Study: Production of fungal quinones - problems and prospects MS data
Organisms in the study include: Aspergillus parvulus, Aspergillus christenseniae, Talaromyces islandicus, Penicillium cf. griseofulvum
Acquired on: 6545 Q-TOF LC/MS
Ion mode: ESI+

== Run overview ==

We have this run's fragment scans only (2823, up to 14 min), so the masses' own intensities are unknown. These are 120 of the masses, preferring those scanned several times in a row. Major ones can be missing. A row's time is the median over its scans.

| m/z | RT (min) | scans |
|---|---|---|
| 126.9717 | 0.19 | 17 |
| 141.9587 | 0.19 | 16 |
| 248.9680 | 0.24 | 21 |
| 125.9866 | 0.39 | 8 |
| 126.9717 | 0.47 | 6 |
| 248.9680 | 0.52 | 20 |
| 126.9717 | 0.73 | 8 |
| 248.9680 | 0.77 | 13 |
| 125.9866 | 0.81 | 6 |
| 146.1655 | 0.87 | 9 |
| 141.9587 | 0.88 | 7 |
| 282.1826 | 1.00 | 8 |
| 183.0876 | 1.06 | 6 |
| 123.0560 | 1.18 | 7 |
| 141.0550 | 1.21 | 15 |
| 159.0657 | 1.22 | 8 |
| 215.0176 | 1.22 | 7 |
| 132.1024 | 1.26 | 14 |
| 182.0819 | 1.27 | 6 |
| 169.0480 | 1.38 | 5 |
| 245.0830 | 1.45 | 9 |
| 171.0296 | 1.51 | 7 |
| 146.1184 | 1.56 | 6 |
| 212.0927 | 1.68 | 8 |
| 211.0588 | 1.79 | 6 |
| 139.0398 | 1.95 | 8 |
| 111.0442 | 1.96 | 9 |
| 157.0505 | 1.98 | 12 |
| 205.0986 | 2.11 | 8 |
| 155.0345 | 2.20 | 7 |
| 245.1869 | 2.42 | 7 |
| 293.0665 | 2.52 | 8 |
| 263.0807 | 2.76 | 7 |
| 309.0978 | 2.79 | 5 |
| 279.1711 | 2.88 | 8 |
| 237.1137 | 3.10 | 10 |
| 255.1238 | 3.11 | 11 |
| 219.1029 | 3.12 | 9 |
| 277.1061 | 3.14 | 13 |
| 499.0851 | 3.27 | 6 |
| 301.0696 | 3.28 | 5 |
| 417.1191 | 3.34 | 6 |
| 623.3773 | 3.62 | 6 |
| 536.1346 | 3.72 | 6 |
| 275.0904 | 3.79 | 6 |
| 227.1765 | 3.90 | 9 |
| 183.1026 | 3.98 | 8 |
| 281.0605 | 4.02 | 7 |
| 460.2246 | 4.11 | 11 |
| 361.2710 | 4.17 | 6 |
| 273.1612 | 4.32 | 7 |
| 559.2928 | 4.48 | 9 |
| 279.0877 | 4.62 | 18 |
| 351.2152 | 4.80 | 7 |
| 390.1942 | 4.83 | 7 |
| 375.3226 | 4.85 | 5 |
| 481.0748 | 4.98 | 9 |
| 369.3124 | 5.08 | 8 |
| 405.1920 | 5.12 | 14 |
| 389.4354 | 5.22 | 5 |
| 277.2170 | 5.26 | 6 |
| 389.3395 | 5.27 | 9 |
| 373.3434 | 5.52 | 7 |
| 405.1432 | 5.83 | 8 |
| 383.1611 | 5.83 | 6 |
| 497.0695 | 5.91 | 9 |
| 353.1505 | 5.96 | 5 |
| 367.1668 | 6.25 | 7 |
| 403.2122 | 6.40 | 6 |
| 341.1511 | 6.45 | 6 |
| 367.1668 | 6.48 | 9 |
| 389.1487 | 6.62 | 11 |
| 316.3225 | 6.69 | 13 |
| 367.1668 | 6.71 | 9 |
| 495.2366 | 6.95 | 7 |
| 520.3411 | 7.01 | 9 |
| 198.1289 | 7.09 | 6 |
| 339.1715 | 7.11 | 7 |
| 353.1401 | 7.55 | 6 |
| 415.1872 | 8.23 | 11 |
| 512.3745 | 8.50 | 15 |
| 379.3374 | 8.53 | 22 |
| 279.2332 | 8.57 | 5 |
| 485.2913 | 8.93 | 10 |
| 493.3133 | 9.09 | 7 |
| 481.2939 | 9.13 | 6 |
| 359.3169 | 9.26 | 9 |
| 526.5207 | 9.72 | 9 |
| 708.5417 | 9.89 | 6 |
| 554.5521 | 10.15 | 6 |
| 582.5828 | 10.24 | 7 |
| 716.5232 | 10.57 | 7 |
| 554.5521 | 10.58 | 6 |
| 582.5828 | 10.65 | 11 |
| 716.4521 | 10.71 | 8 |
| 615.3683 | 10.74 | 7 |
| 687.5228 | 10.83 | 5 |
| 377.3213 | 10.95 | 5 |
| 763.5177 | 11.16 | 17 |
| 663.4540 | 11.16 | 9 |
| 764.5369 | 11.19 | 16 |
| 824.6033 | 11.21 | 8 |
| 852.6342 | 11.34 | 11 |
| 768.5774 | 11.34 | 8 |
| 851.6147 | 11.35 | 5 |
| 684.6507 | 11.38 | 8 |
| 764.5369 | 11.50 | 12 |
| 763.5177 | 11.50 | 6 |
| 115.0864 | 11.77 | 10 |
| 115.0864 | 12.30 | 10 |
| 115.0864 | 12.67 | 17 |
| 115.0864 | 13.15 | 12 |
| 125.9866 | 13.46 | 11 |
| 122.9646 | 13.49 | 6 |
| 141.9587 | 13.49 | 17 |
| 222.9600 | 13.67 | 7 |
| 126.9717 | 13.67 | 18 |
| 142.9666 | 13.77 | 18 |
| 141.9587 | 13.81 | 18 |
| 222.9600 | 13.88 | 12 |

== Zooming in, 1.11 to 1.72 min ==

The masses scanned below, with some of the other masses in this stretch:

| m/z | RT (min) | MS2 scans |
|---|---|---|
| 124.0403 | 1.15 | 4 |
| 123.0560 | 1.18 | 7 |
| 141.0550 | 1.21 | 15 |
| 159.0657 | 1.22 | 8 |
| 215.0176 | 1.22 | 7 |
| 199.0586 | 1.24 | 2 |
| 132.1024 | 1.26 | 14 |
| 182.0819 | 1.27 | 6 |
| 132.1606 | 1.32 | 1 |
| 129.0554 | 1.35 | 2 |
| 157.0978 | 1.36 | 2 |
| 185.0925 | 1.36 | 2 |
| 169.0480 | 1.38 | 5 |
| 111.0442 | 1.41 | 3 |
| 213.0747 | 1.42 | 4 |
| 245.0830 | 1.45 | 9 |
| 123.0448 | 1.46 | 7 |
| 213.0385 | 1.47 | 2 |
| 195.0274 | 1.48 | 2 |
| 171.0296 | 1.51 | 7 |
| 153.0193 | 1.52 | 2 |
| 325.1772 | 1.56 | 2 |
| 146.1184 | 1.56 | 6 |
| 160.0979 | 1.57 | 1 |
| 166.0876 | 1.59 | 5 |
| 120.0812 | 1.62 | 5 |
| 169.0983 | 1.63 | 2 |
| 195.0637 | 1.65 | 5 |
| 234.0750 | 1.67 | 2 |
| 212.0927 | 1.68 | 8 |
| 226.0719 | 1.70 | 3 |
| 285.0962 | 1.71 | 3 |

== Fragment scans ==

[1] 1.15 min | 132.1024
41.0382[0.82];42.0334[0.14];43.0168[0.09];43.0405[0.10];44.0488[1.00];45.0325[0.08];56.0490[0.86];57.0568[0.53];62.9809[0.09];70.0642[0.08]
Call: Ion C6H14NO2+, likely [M+H]+ of C6H13NO2; structure open. Confidence 0.98.
Possible structures for C6H13NO2 [M+H]+ (probability): Leucine, CC(C)CC(N)C(=O)O 0.40; Isoleucine, CCC(C)C(N)C(=O)O 0.20; not listed 0.40
Assigned peaks: m/z 70.0642 C4H8N+ (C2H6O2 lost); m/z 56.0490 C3H6N+ (C3H8O2 lost); m/z 45.0325 C2H5O+ (C4H9NO lost); m/z 44.0488 C2H6N+ (C4H8O2 lost); m/z 43.0168 C2H3O+ (C4H11NO lost); m/z 42.0334 C2H4N+ (C4H10O2 lost); m/z 41.0382 C3H5+ (C3H9NO2 lost)

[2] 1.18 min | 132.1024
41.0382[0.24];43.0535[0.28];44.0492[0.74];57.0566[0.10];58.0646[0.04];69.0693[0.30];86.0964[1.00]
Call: C6H13NO2, [M+H]+: Leucine or an isomer (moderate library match). CC(C)CC(N)C(=O)O The isomer Isoleucine (CCC(C)C(N)C(=O)O) fits about as well.
Assigned peaks: m/z 86.0964 C5H12N+ (CH2O2 lost); m/z 69.0693 C5H9+ (CH5NO2 lost); m/z 44.0492 C2H6N+ (C4H8O2 lost); m/z 43.0535 C3H7+ (C3H7NO2 lost); m/z 41.0382 C3H5+ (C3H9NO2 lost)

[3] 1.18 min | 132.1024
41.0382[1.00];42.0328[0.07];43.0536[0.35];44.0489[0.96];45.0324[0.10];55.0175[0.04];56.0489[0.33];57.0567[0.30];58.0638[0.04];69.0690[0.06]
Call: Ion C6H14NO2+, likely [M+H]+ of C6H13NO2; structure open. Confidence 0.86.
Possible structures for C6H13NO2 [M+H]+ (probability): Leucine, CC(C)CC(N)C(=O)O 0.15; Norleucine, CCCCC(N)C(=O)O 0.06; not listed 0.79
Assigned peaks: m/z 69.0690 C5H9+ (CH5NO2 lost); m/z 56.0489 C3H6N+ (C3H8O2 lost); m/z 55.0175 C3H3O+; m/z 45.0324 C2H5O+ (C4H9NO lost); m/z 44.0489 C2H6N+ (C4H8O2 lost); m/z 43.0536 C3H7+ (C3H7NO2 lost); m/z 42.0328 C2H4N+ (C4H10O2 lost); m/z 41.0382 C3H5+ (C3H9NO2 lost)

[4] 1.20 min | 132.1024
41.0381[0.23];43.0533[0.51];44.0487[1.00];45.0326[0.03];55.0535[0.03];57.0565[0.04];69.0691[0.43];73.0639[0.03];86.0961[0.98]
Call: Level 3: C6H13NO2 | [M+H]+ | Leucine or isomer | CC(C)CC(N)C(=O)O Could also be Isoleucine (CCC(C)C(N)C(=O)O).
Assigned peaks: m/z 86.0961 C5H12N+ (CH2O2 lost); m/z 73.0639 C4H9O+ (C2H5NO lost); m/z 69.0691 C5H9+ (CH5NO2 lost); m/z 44.0487 C2H6N+ (C4H8O2 lost); m/z 43.0533 C3H7+ (C3H7NO2 lost); m/z 41.0381 C3H5+ (C3H9NO2 lost)

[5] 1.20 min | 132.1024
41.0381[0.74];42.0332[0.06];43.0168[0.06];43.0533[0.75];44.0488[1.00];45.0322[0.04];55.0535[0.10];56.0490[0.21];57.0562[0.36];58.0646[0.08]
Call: Ion C6H14NO2+, likely [M+H]+ of C6H13NO2; structure open. Confidence 0.86.
Possible structures for C6H13NO2 [M+H]+ (probability): Leucine, CC(C)CC(N)C(=O)O 0.15; Norleucine, CCCCC(N)C(=O)O 0.06; not listed 0.79
Assigned peaks: m/z 58.0646 C3H8N+ (C3H6O2 lost); m/z 56.0490 C3H6N+ (C3H8O2 lost); m/z 55.0535 C4H7+ (C2H7NO2 lost); m/z 44.0488 C2H6N+ (C4H8O2 lost); m/z 43.0533 C3H7+ (C3H7NO2 lost); m/z 43.0168 C2H3O+ (C4H11NO lost); m/z 42.0332 C2H4N+ (C4H10O2 lost); m/z 41.0381 C3H5+ (C3H9NO2 lost)

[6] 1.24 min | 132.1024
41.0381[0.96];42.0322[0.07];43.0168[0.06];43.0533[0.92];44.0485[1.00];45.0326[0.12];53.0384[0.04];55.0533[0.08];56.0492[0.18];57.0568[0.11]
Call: The ion is C6H14NO2+. Confidence 0.92.
Assigned peaks: m/z 56.0492 C3H6N+ (C3H8O2 lost); m/z 55.0533 C4H7+ (C2H7NO2 lost); m/z 53.0384 C4H5+; m/z 45.0326 C2H5O+ (C4H9NO lost); m/z 44.0485 C2H6N+ (C4H8O2 lost); m/z 43.0533 C3H7+ (C3H7NO2 lost); m/z 43.0168 C2H3O+ (C4H11NO lost); m/z 42.0322 C2H4N+ (C4H10O2 lost); m/z 41.0381 C3H5+ (C3H9NO2 lost)

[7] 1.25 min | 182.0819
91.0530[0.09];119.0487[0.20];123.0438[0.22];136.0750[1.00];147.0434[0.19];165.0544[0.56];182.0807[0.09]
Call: Level 2: Tyrosine | C9H11NO3 | [M+H]+ | NC(Cc1ccc(O)cc1)C(=O)O.
Assigned peaks: m/z 182.0807 C9H12NO3+ precursor; m/z 165.0544 C9H9O3+ (NH3 lost); m/z 147.0434 C9H7O2+ (H2O + NH3 lost); m/z 136.0750 C8H10NO+ (CH2O2 lost); m/z 123.0438 C7H7O2+ (C2H5NO lost); m/z 119.0487 C8H7O+ (CH5NO2 lost); m/z 91.0530 C7H7+ (C2H5NO3 lost)

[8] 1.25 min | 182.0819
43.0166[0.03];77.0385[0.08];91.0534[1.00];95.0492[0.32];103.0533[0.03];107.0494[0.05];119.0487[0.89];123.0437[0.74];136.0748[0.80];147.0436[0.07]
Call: Neutral formula C9H11NO3 ([M+H]+); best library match Tyrosine, SMILES c1(CC(N)C(=O)O)ccc(O)cc1.
Assigned peaks: m/z 136.0748 C8H10NO+ tyrosine immonium; m/z 123.0437 C7H7O2+ (C2H5NO lost); m/z 119.0487 C8H7O+ (CH5NO2 lost); m/z 107.0494 C7H7O+ hydroxybenzyl; m/z 95.0492 C6H7O+ (piece *c1ccc(O)cc1); m/z 91.0534 C7H7+ benzyl/tropylium; m/z 77.0385 C6H5+ phenyl

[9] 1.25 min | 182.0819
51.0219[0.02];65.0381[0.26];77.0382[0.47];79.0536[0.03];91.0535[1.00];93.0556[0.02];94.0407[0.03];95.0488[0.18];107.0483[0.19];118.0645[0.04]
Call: The ion is C9H12NO3+. Confidence 1.00.
Assigned peaks: m/z 107.0483 C7H7O+ (C2H5NO2 lost); m/z 95.0488 C6H7O+ (C3H5NO2 lost); m/z 91.0535 C7H7+ (C2H5NO3 lost); m/z 77.0382 C6H5+; m/z 65.0381 C5H5+

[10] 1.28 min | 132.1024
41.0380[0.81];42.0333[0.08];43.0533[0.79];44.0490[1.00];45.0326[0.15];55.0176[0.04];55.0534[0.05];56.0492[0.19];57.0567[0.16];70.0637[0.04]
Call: The ion is C6H14NO2+. Confidence 0.92.
Assigned peaks: m/z 56.0492 C3H6N+ (C3H8O2 lost); m/z 55.0534 C4H7+ (C2H7NO2 lost); m/z 55.0176 C3H3O+; m/z 45.0326 C2H5O+ (C4H9NO lost); m/z 44.0490 C2H6N+ (C4H8O2 lost); m/z 43.0533 C3H7+ (C3H7NO2 lost); m/z 42.0333 C2H4N+ (C4H10O2 lost); m/z 41.0380 C3H5+ (C3H9NO2 lost)

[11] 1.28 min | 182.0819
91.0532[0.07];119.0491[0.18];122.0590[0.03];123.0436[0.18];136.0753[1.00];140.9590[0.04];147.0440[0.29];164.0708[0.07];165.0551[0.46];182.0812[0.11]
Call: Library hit: Tyrosine; C9H11NO3; [M+H]+; C(=O)(O)C(N)Cc1ccc(O)cc1.
Assigned peaks: m/z 182.0812 C9H12NO3+ precursor; m/z 165.0551 C9H9O3+ (NH3 lost); m/z 147.0440 C9H7O2+ (H2O + NH3 lost); m/z 136.0753 C8H10NO+ (CH2O2 lost); m/z 123.0436 C7H7O2+ (C2H5NO lost); m/z 119.0491 C8H7O+ (CH5NO2 lost); m/z 91.0532 C7H7+ (C2H5NO3 lost)

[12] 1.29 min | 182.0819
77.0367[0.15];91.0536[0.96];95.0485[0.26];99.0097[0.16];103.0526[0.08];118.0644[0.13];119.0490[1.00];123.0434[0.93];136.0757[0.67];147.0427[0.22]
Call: Neutral formula C9H11NO3 ([M+H]+); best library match Tyrosine, SMILES NC(Cc1ccc(O)cc1)C(=O)O.
Assigned peaks: m/z 147.0427 C9H7O2+ (H2O + NH3 lost); m/z 136.0757 C8H10NO+ tyrosine immonium; m/z 123.0434 C7H7O2+ (C2H5NO lost); m/z 119.0490 C8H7O+ (CH5NO2 lost); m/z 118.0644 C8H8N+ (CH2O2 + H2O lost); m/z 103.0526 C8H7+ (CH5NO3 lost); m/z 95.0485 C6H7O+ (piece *c1ccc(O)cc1); m/z 91.0536 C7H7+ benzyl/tropylium

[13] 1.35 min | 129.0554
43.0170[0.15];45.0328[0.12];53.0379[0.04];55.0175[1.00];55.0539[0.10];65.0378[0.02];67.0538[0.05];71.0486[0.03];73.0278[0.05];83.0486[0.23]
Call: Ion C6H9O3+, likely [M+H]+ of C6H8O3; structure open. Confidence 0.76.
Assigned peaks: m/z 83.0486 C5H7O+ (CH2O2 lost); m/z 73.0278 C3H5O2+ (C3H4O lost); m/z 67.0538 C5H7+ (CH2O3 lost); m/z 55.0539 C4H7+ (C2H2O3 lost); m/z 55.0175 C3H3O+ (C3H6O2 lost); m/z 45.0328 C2H5O+ (C4H4O2 lost); m/z 43.0170 C2H3O+ (C4H6O2 lost)

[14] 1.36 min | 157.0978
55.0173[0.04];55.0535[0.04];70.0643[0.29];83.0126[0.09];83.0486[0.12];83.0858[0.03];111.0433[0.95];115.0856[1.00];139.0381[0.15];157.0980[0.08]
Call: The ion is C7H13N2O2+. Confidence 1.00.
Assigned peaks: m/z 157.0980 C7H13N2O2+ precursor; m/z 115.0856 C5H11N2O+ (C2H2O lost); m/z 111.0433 C6H7O2+ (CH6N2 lost); m/z 83.0486 C5H7O+ (C2H6N2O lost); m/z 83.0126 C4H3O2+ (C3H10N2 lost); m/z 70.0643 C4H8N+ (C3H5NO2 lost); m/z 55.0535 C4H7+

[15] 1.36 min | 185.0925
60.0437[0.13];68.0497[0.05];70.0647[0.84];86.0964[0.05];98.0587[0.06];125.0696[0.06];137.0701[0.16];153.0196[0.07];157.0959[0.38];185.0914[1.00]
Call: The ion is C8H13N2O3+. Confidence 1.00. Likely class: Carboxylic acids and derivatives.
Possible structures for C8H12N2O3 [M+H]+ (probability): O=C1NC(CO)C(=O)N2CCCC12 0.47; not listed 0.53
Assigned peaks: m/z 185.0914 C8H13N2O3+ precursor; m/z 157.0959 C7H13N2O2+ (CO lost); m/z 137.0701 C7H9N2O+ (CH4O2 lost); m/z 125.0696 C6H9N2O+ (C2H4O2 lost); m/z 98.0587 C5H8NO+ (C3H5NO2 lost); m/z 86.0964 C5H12N+ (C3HNO3 lost); m/z 70.0647 C4H8N+; m/z 68.0497 C4H6N+; m/z 60.0437 C2H6NO+

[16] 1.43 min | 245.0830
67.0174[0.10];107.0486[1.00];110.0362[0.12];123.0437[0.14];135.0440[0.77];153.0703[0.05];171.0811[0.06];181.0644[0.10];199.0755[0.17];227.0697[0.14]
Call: Ion C14H13O4+, likely [M+H]+ of C14H12O4; structure open. Confidence 0.99.
Possible structures for C14H12O4 [M+H]+ (probability): Oxyresveratrol, Oc1cc(O)cc(C=Cc2ccc(O)cc2O)c1 0.15; piceatannol, Oc1cc(O)cc(C=Cc2ccc(O)c(O)c2)c1 0.11; Gnetol, Oc1cc(O)cc(C=Cc2c(O)cccc2O)c1 0.04; 5-[(E)-2-(3,5-dihydroxyphenyl)ethenyl]benzene-1,3-diol, Oc1cc(O)cc(C=Cc2cc(O)cc(O)c2)c1 0.03; not listed 0.67
Assigned peaks: m/z 227.0697 C14H11O3+ (H2O lost); m/z 199.0755 C13H11O2+ (CH2O2 lost); m/z 181.0644 C13H9O+ (CH2O2 + H2O lost); m/z 171.0811 C12H11O+ (C2H2O3 lost); m/z 153.0703 C12H9+ (C2H4O4 lost); m/z 135.0440 C8H7O2+; m/z 123.0437 C7H7O2+; m/z 107.0486 C7H7O+; m/z 67.0174 C4H3O+

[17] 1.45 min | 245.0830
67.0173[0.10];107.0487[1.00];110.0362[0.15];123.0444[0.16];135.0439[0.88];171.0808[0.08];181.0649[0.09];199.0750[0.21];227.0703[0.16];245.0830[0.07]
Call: Ion C14H13O4+, likely [M+H]+ of C14H12O4; structure open. Confidence 0.99. Likely class: Stilbenes.
Possible structures for C14H12O4 [M+H]+ (probability): Oxyresveratrol, Oc1cc(O)cc(C=Cc2ccc(O)cc2O)c1 0.15; piceatannol, Oc1cc(O)cc(C=Cc2ccc(O)c(O)c2)c1 0.11; Gnetol, Oc1cc(O)cc(C=Cc2c(O)cccc2O)c1 0.04; 5-[(E)-2-(3,5-dihydroxyphenyl)ethenyl]benzene-1,3-diol, Oc1cc(O)cc(C=Cc2cc(O)cc(O)c2)c1 0.03; not listed 0.67
Assigned peaks: m/z 227.0703 C14H11O3+ (H2O lost); m/z 199.0750 C13H11O2+ (CH2O2 lost); m/z 181.0649 C13H9O+ (CH2O2 + H2O lost); m/z 171.0808 C12H11O+ (C2H2O3 lost); m/z 135.0439 C8H7O2+; m/z 123.0444 C7H7O2+; m/z 107.0487 C7H7O+; m/z 67.0173 C4H3O+

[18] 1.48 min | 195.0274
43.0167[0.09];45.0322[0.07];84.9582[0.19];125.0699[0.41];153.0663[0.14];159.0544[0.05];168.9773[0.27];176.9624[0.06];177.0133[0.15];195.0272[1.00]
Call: Tentative composition C7H8NaO5+. This ion alone may not settle the call.

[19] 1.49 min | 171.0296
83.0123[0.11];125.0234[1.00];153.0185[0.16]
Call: Ion C7H7O5+, likely [M+H]+ of C7H6O5; structure open. Confidence 0.97.
Assigned peaks: m/z 153.0185 C7H5O4+ (H2O lost); m/z 125.0234 C6H5O3+ (CH2O2 lost); m/z 83.0123 C4H3O2+ (C3H4O3 lost)

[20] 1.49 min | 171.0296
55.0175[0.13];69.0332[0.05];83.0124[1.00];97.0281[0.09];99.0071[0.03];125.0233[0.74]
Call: Ion C7H7O5+, likely [M+H]+ of C7H6O5; structure open. Confidence 0.96.
Assigned peaks: m/z 125.0233 C6H5O3+ (CH2O2 lost); m/z 97.0281 C5H5O2+ (C2H2O3 lost); m/z 83.0124 C4H3O2+ (C3H4O3 lost); m/z 69.0332 C4H5O+; m/z 55.0175 C3H3O+

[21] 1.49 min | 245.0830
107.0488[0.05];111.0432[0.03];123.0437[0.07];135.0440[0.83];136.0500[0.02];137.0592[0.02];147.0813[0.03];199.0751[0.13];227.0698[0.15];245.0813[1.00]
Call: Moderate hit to piceatannol, Oc1ccc(C=Cc2cc(O)cc(O)c2)cc1O; C14H12O4 as [M+H]+. The formula is firmer than the structure.
Assigned peaks: m/z 245.0813 C14H13O4+ precursor; m/z 227.0698 C14H11O3+ (H2O lost); m/z 199.0751 C13H11O2+ (CH2O2 lost); m/z 137.0592 C8H9O2+; m/z 135.0440 C8H7O2+; m/z 123.0437 C7H7O2+; m/z 111.0432 C6H7O2+; m/z 107.0488 C7H7O+

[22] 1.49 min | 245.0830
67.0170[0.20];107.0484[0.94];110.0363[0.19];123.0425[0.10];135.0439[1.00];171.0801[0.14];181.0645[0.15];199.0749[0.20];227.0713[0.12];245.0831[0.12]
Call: Ion C14H13O4+, likely [M+H]+ of C14H12O4; structure open. Confidence 0.98.
Possible structures for C14H12O4 [M+H]+ (probability): Oxyresveratrol, Oc1cc(O)cc(C=Cc2ccc(O)cc2O)c1 0.15; piceatannol, Oc1cc(O)cc(C=Cc2ccc(O)c(O)c2)c1 0.11; Gnetol, Oc1cc(O)cc(C=Cc2c(O)cccc2O)c1 0.04; 5-[(E)-2-(3,5-dihydroxyphenyl)ethenyl]benzene-1,3-diol, Oc1cc(O)cc(C=Cc2cc(O)cc(O)c2)c1 0.03; not listed 0.67
Assigned peaks: m/z 227.0713 C14H11O3+ (H2O lost); m/z 199.0749 C13H11O2+ (CH2O2 lost); m/z 181.0645 C13H9O+ (CH2O2 + H2O lost); m/z 171.0801 C12H11O+ (C2H2O3 lost); m/z 135.0439 C8H7O2+; m/z 123.0425 C7H7O2+; m/z 107.0484 C7H7O+; m/z 67.0170 C4H3O+

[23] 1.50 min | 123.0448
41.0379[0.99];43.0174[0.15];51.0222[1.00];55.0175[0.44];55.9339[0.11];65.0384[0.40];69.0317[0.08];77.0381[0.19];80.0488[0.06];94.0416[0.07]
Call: The ion is C7H7O2+. Confidence 1.00.
Assigned peaks: m/z 77.0381 C6H5+ (CH2O2 lost); m/z 69.0317 C4H5O+ (C3H2O lost); m/z 65.0384 C5H5+ (C2H2O2 lost); m/z 55.0175 C3H3O+ (C4H4O lost); m/z 51.0222 C4H3+ (C3H4O2 lost); m/z 43.0174 C2H3O+ (C5H4O lost); m/z 41.0379 C3H5+ (C4H2O2 lost)

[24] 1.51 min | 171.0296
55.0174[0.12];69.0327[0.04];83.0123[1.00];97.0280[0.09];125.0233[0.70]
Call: The ion is C7H7O5+. Confidence 1.00.
Assigned peaks: m/z 125.0233 C6H5O3+ (CH2O2 lost); m/z 97.0280 C5H5O2+ (C2H2O3 lost); m/z 83.0123 C4H3O2+ (C3H4O3 lost); m/z 69.0327 C4H5O+; m/z 55.0174 C3H3O+

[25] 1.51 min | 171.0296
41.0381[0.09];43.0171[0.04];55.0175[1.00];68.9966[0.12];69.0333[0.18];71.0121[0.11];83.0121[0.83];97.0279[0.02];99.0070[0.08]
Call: Ion C7H7O5+, likely [M+H]+ of C7H6O5; structure open. Confidence 0.94.
Assigned peaks: m/z 99.0070 C4H3O3+ (C3H4O2 lost); m/z 83.0121 C4H3O2+ (C3H4O3 lost); m/z 71.0121 C3H3O2+; m/z 69.0333 C4H5O+; m/z 68.9966 C3HO2+; m/z 55.0175 C3H3O+; m/z 43.0171 C2H3O+; m/z 41.0381 C3H5+

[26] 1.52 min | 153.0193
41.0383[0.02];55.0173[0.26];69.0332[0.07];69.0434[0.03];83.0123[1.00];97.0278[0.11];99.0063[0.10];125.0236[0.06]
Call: The ion is C7H5O4+. Confidence 0.99.
Assigned peaks: m/z 125.0236 C6H5O3+ (CO lost); m/z 99.0063 C4H3O3+ (C3H2O lost); m/z 97.0278 C5H5O2+ (C2O2 lost); m/z 83.0123 C4H3O2+ (C3H2O2 lost); m/z 69.0332 C4H5O+ (C3O3 lost); m/z 55.0173 C3H3O+ (C4H2O3 lost)

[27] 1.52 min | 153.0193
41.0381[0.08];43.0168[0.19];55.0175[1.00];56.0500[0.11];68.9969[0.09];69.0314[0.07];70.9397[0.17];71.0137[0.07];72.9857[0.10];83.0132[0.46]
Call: The ion is C7H5O4+. Confidence 0.98.
Assigned peaks: m/z 83.0132 C4H3O2+ (C3H2O2 lost); m/z 71.0137 C3H3O2+ (C4H2O2 lost); m/z 68.9969 C3HO2+ (C4H4O2 lost); m/z 55.0175 C3H3O+ (C4H2O3 lost)

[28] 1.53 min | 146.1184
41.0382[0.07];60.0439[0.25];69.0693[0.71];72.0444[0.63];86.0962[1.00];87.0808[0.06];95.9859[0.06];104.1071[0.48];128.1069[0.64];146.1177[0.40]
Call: The ion is C7H16NO2+. Confidence 0.99.
Assigned peaks: m/z 146.1177 C7H16NO2+ precursor; m/z 128.1069 C7H14NO+ (H2O lost); m/z 104.1071 C5H14NO+ (C2H2O lost); m/z 87.0808 C5H11O+ (C2H5NO lost); m/z 86.0962 C5H12N+ (C2H4O2 lost); m/z 72.0444 C3H6NO+ (C4H10O lost); m/z 69.0693 C5H9+ (C2H7NO2 lost); m/z 60.0439 C2H6NO+ (C5H10O lost); m/z 41.0382 C3H5+

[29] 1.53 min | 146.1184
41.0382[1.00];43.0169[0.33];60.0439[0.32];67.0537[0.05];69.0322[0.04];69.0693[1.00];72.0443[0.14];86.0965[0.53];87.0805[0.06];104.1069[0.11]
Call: Level 3: related to the [M+H]+ ion of beta-Homovaline, CC(C)C(N)CC(=O)O, with +CH2 (+14.0157 Da). Likely C7H15NO2, observed as [M+H]+. The formula is firmer than the structure.
Assigned peaks: m/z 87.0805 C5H11O+ (C2H5NO lost); m/z 86.0965 C5H12N+ (C2H4O2 lost); m/z 69.0693 C5H9+ (C2H7NO2 lost); m/z 69.0322 C4H5O+; m/z 67.0537 C5H7+; m/z 43.0169 C2H3O+; m/z 41.0382 C3H5+

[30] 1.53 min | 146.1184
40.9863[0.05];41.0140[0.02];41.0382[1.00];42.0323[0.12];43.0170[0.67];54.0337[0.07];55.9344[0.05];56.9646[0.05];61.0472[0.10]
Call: The ion is C7H16NO2+. Confidence 1.00.
Assigned peaks: m/z 54.0337 C3H4N+; m/z 43.0170 C2H3O+; m/z 42.0323 C2H4N+; m/z 41.0382 C3H5+

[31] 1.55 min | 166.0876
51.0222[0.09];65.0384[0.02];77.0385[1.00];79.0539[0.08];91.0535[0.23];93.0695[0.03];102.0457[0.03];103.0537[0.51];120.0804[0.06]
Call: Putatively Phenylalanine (C9H11NO2, [M+H]+): OC(=O)C(N)Cc1ccccc1.
Assigned peaks: m/z 120.0804 C8H10N+ phenylalanine immonium; m/z 103.0537 C8H7+ (CH5NO2 lost); m/z 93.0695 C7H9+ (piece *Cc1ccccc1); m/z 91.0535 C7H7+ benzyl/tropylium; m/z 79.0539 C6H7+ (piece *c1ccccc1); m/z 77.0385 C6H5+ phenyl; m/z 65.0384 C5H5+; m/z 51.0222 C4H3+

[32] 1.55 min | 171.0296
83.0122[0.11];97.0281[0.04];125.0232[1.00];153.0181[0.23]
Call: Ion C7H7O5+, likely [M+H]+ of C7H6O5; structure open. Confidence 0.97.
Assigned peaks: m/z 153.0181 C7H5O4+ (H2O lost); m/z 125.0232 C6H5O3+ (CH2O2 lost); m/z 83.0122 C4H3O2+ (C3H4O3 lost)

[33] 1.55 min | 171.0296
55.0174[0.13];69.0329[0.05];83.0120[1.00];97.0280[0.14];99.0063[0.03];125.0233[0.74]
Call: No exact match. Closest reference: 3-(4-methoxy-6-oxopyran-2-yl)butanoic acid, COc1cc(C(C)CC(=O)O)oc(=O)c1 ([M+H]+ 213.0757), shifted by -42.0470 (-C3H6). Formula C7H6O5, [M+H]+. The scaffold is a hypothesis.
Assigned peaks: m/z 125.0233 C6H5O3+ (CH2O2 lost); m/z 97.0280 C5H5O2+ (C2H2O3 lost); m/z 83.0120 C4H3O2+ (C3H4O3 lost); m/z 69.0329 C4H5O+; m/z 55.0174 C3H3O+

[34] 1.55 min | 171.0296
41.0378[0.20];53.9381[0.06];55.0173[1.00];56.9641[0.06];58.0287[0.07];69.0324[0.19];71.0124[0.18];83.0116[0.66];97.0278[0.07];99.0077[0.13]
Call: The ion is C7H7O5+. Confidence 1.00.
Assigned peaks: m/z 99.0077 C4H3O3+ (C3H4O2 lost); m/z 97.0278 C5H5O2+ (C2H2O3 lost); m/z 83.0116 C4H3O2+ (C3H4O3 lost); m/z 71.0124 C3H3O2+; m/z 69.0324 C4H5O+; m/z 55.0173 C3H3O+; m/z 41.0378 C3H5+

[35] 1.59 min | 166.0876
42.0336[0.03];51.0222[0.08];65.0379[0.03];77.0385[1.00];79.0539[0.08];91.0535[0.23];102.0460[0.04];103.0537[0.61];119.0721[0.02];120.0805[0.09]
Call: Neutral formula C9H11NO2 ([M+H]+); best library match Phenylalanine, SMILES c1cccc(CC(N)C(=O)O)c1.
Assigned peaks: m/z 120.0805 C8H10N+ phenylalanine immonium; m/z 103.0537 C8H7+ (CH5NO2 lost); m/z 91.0535 C7H7+ benzyl/tropylium; m/z 79.0539 C6H7+ (piece *c1ccccc1); m/z 77.0385 C6H5+ phenyl; m/z 65.0379 C5H5+; m/z 51.0222 C4H3+; m/z 42.0336 C2H4N+

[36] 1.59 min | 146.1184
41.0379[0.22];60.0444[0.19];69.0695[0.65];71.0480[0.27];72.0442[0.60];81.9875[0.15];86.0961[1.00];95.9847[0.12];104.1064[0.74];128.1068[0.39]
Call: The ion is C7H16NO2+. Confidence 0.99.
Assigned peaks: m/z 128.1068 C7H14NO+ (H2O lost); m/z 104.1064 C5H14NO+ (C2H2O lost); m/z 86.0961 C5H12N+ (C2H4O2 lost); m/z 72.0442 C3H6NO+ (C4H10O lost); m/z 71.0480 C4H7O+ (C3H9NO lost); m/z 69.0695 C5H9+ (C2H7NO2 lost); m/z 60.0444 C2H6NO+ (C5H10O lost); m/z 41.0379 C3H5+

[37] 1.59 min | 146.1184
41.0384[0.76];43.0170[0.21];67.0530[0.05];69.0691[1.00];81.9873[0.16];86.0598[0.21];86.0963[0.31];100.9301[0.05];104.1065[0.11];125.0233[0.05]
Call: The ion is C7H16NO2+. Confidence 1.00.
Assigned peaks: m/z 104.1065 C5H14NO+ (C2H2O lost); m/z 86.0963 C5H12N+ (C2H4O2 lost); m/z 86.0598 C4H8NO+ (C3H8O lost); m/z 69.0691 C5H9+ (C2H7NO2 lost); m/z 67.0530 C5H7+; m/z 43.0170 C2H3O+; m/z 41.0384 C3H5+

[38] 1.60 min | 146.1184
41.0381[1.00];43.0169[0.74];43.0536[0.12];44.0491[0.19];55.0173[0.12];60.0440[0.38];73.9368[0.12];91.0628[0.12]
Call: The ion is C7H16NO2+. Confidence 1.00.
Assigned peaks: m/z 60.0440 C2H6NO+ (C5H10O lost); m/z 55.0173 C3H3O+; m/z 44.0491 C2H6N+; m/z 43.0536 C3H7+; m/z 43.0169 C2H3O+; m/z 41.0381 C3H5+

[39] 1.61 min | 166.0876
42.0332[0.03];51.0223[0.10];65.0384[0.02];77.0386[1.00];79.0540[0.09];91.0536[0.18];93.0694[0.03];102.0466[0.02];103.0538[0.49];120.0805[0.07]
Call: Neutral formula C9H11NO2 ([M+H]+); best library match Phenylalanine, SMILES NC(Cc1ccccc1)C(=O)O.
Assigned peaks: m/z 120.0805 C8H10N+ phenylalanine immonium; m/z 103.0538 C8H7+ (CH5NO2 lost); m/z 93.0694 C7H9+ (piece *Cc1ccccc1); m/z 91.0536 C7H7+ benzyl/tropylium; m/z 79.0540 C6H7+ (piece *c1ccccc1); m/z 77.0386 C6H5+ phenyl; m/z 65.0384 C5H5+; m/z 51.0223 C4H3+; m/z 42.0332 C2H4N+

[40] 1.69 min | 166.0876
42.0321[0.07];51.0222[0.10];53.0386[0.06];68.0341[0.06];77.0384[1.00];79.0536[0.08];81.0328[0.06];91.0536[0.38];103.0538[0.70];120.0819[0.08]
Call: Phenylalanine, C9H11NO2, [M+H]+, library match (level 2). SMILES c1cccc(CC(N)C(=O)O)c1.
Assigned peaks: m/z 103.0538 C8H7+ (CH5NO2 lost); m/z 91.0536 C7H7+ benzyl/tropylium; m/z 79.0536 C6H7+ (piece *c1ccccc1); m/z 77.0384 C6H5+ phenyl; m/z 51.0222 C4H3+

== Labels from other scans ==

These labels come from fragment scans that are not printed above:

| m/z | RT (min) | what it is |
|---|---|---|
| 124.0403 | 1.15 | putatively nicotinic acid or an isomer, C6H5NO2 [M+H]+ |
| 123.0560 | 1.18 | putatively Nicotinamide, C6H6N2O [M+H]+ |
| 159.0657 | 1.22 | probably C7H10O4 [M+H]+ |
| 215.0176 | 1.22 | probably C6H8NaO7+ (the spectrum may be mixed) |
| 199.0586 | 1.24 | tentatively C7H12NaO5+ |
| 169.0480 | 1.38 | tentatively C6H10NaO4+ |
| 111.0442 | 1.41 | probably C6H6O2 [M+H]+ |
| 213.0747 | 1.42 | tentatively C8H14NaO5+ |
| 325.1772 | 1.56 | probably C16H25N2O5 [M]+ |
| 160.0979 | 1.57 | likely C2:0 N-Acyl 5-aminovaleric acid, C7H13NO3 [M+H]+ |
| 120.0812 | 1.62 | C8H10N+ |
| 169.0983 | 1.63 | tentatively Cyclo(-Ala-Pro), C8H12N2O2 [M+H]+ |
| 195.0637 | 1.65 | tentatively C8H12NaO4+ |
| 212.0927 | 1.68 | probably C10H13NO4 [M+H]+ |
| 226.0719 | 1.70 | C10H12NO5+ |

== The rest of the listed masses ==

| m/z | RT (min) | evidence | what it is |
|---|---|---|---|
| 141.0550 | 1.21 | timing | probably [M+H-H2O]+ of the molecule that gives 159.0657 (C7H10O4) |
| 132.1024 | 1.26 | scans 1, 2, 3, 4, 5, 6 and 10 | tentatively Leucine or an isomer, C6H13NO2 [M+H]+ |
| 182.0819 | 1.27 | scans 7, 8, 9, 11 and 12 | putatively Tyrosine, C9H11NO3 [M+H]+ |
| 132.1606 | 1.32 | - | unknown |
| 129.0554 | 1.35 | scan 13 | probably C6H8O3 [M+H]+ |
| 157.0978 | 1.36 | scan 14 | C7H13N2O2+ |
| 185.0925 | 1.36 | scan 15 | C8H13N2O3+ |
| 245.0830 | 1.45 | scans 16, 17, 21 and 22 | tentatively piceatannol or an isomer, C14H12O4 [M+H]+ |
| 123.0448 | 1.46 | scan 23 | C7H7O2+ |
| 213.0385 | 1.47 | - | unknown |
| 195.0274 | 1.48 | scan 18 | tentatively C7H8NaO5+ |
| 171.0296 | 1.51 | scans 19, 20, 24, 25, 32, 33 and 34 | probably C7H6O5 [M+H]+ |
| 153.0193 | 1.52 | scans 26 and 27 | C7H5O4+ |
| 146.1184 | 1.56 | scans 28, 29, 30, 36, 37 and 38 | probably C7H15NO2 [M+H]+ |
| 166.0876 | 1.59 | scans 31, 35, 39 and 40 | putatively Phenylalanine, C9H11NO2 [M+H]+ |
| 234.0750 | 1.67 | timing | probably [M+Na]+ of the molecule that gives 212.0927 (C10H13NO4) |
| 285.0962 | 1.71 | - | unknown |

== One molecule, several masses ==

- At 1.22 min, 2 masses probably come from one molecule, C7H10O4: 159.0657 [M+H]+ and 141.0550 [M+H-H2O]+.
- At 1.68 min, 2 masses probably come from one molecule, C10H13NO4: 212.0927 [M+H]+ and 234.0750 [M+Na]+.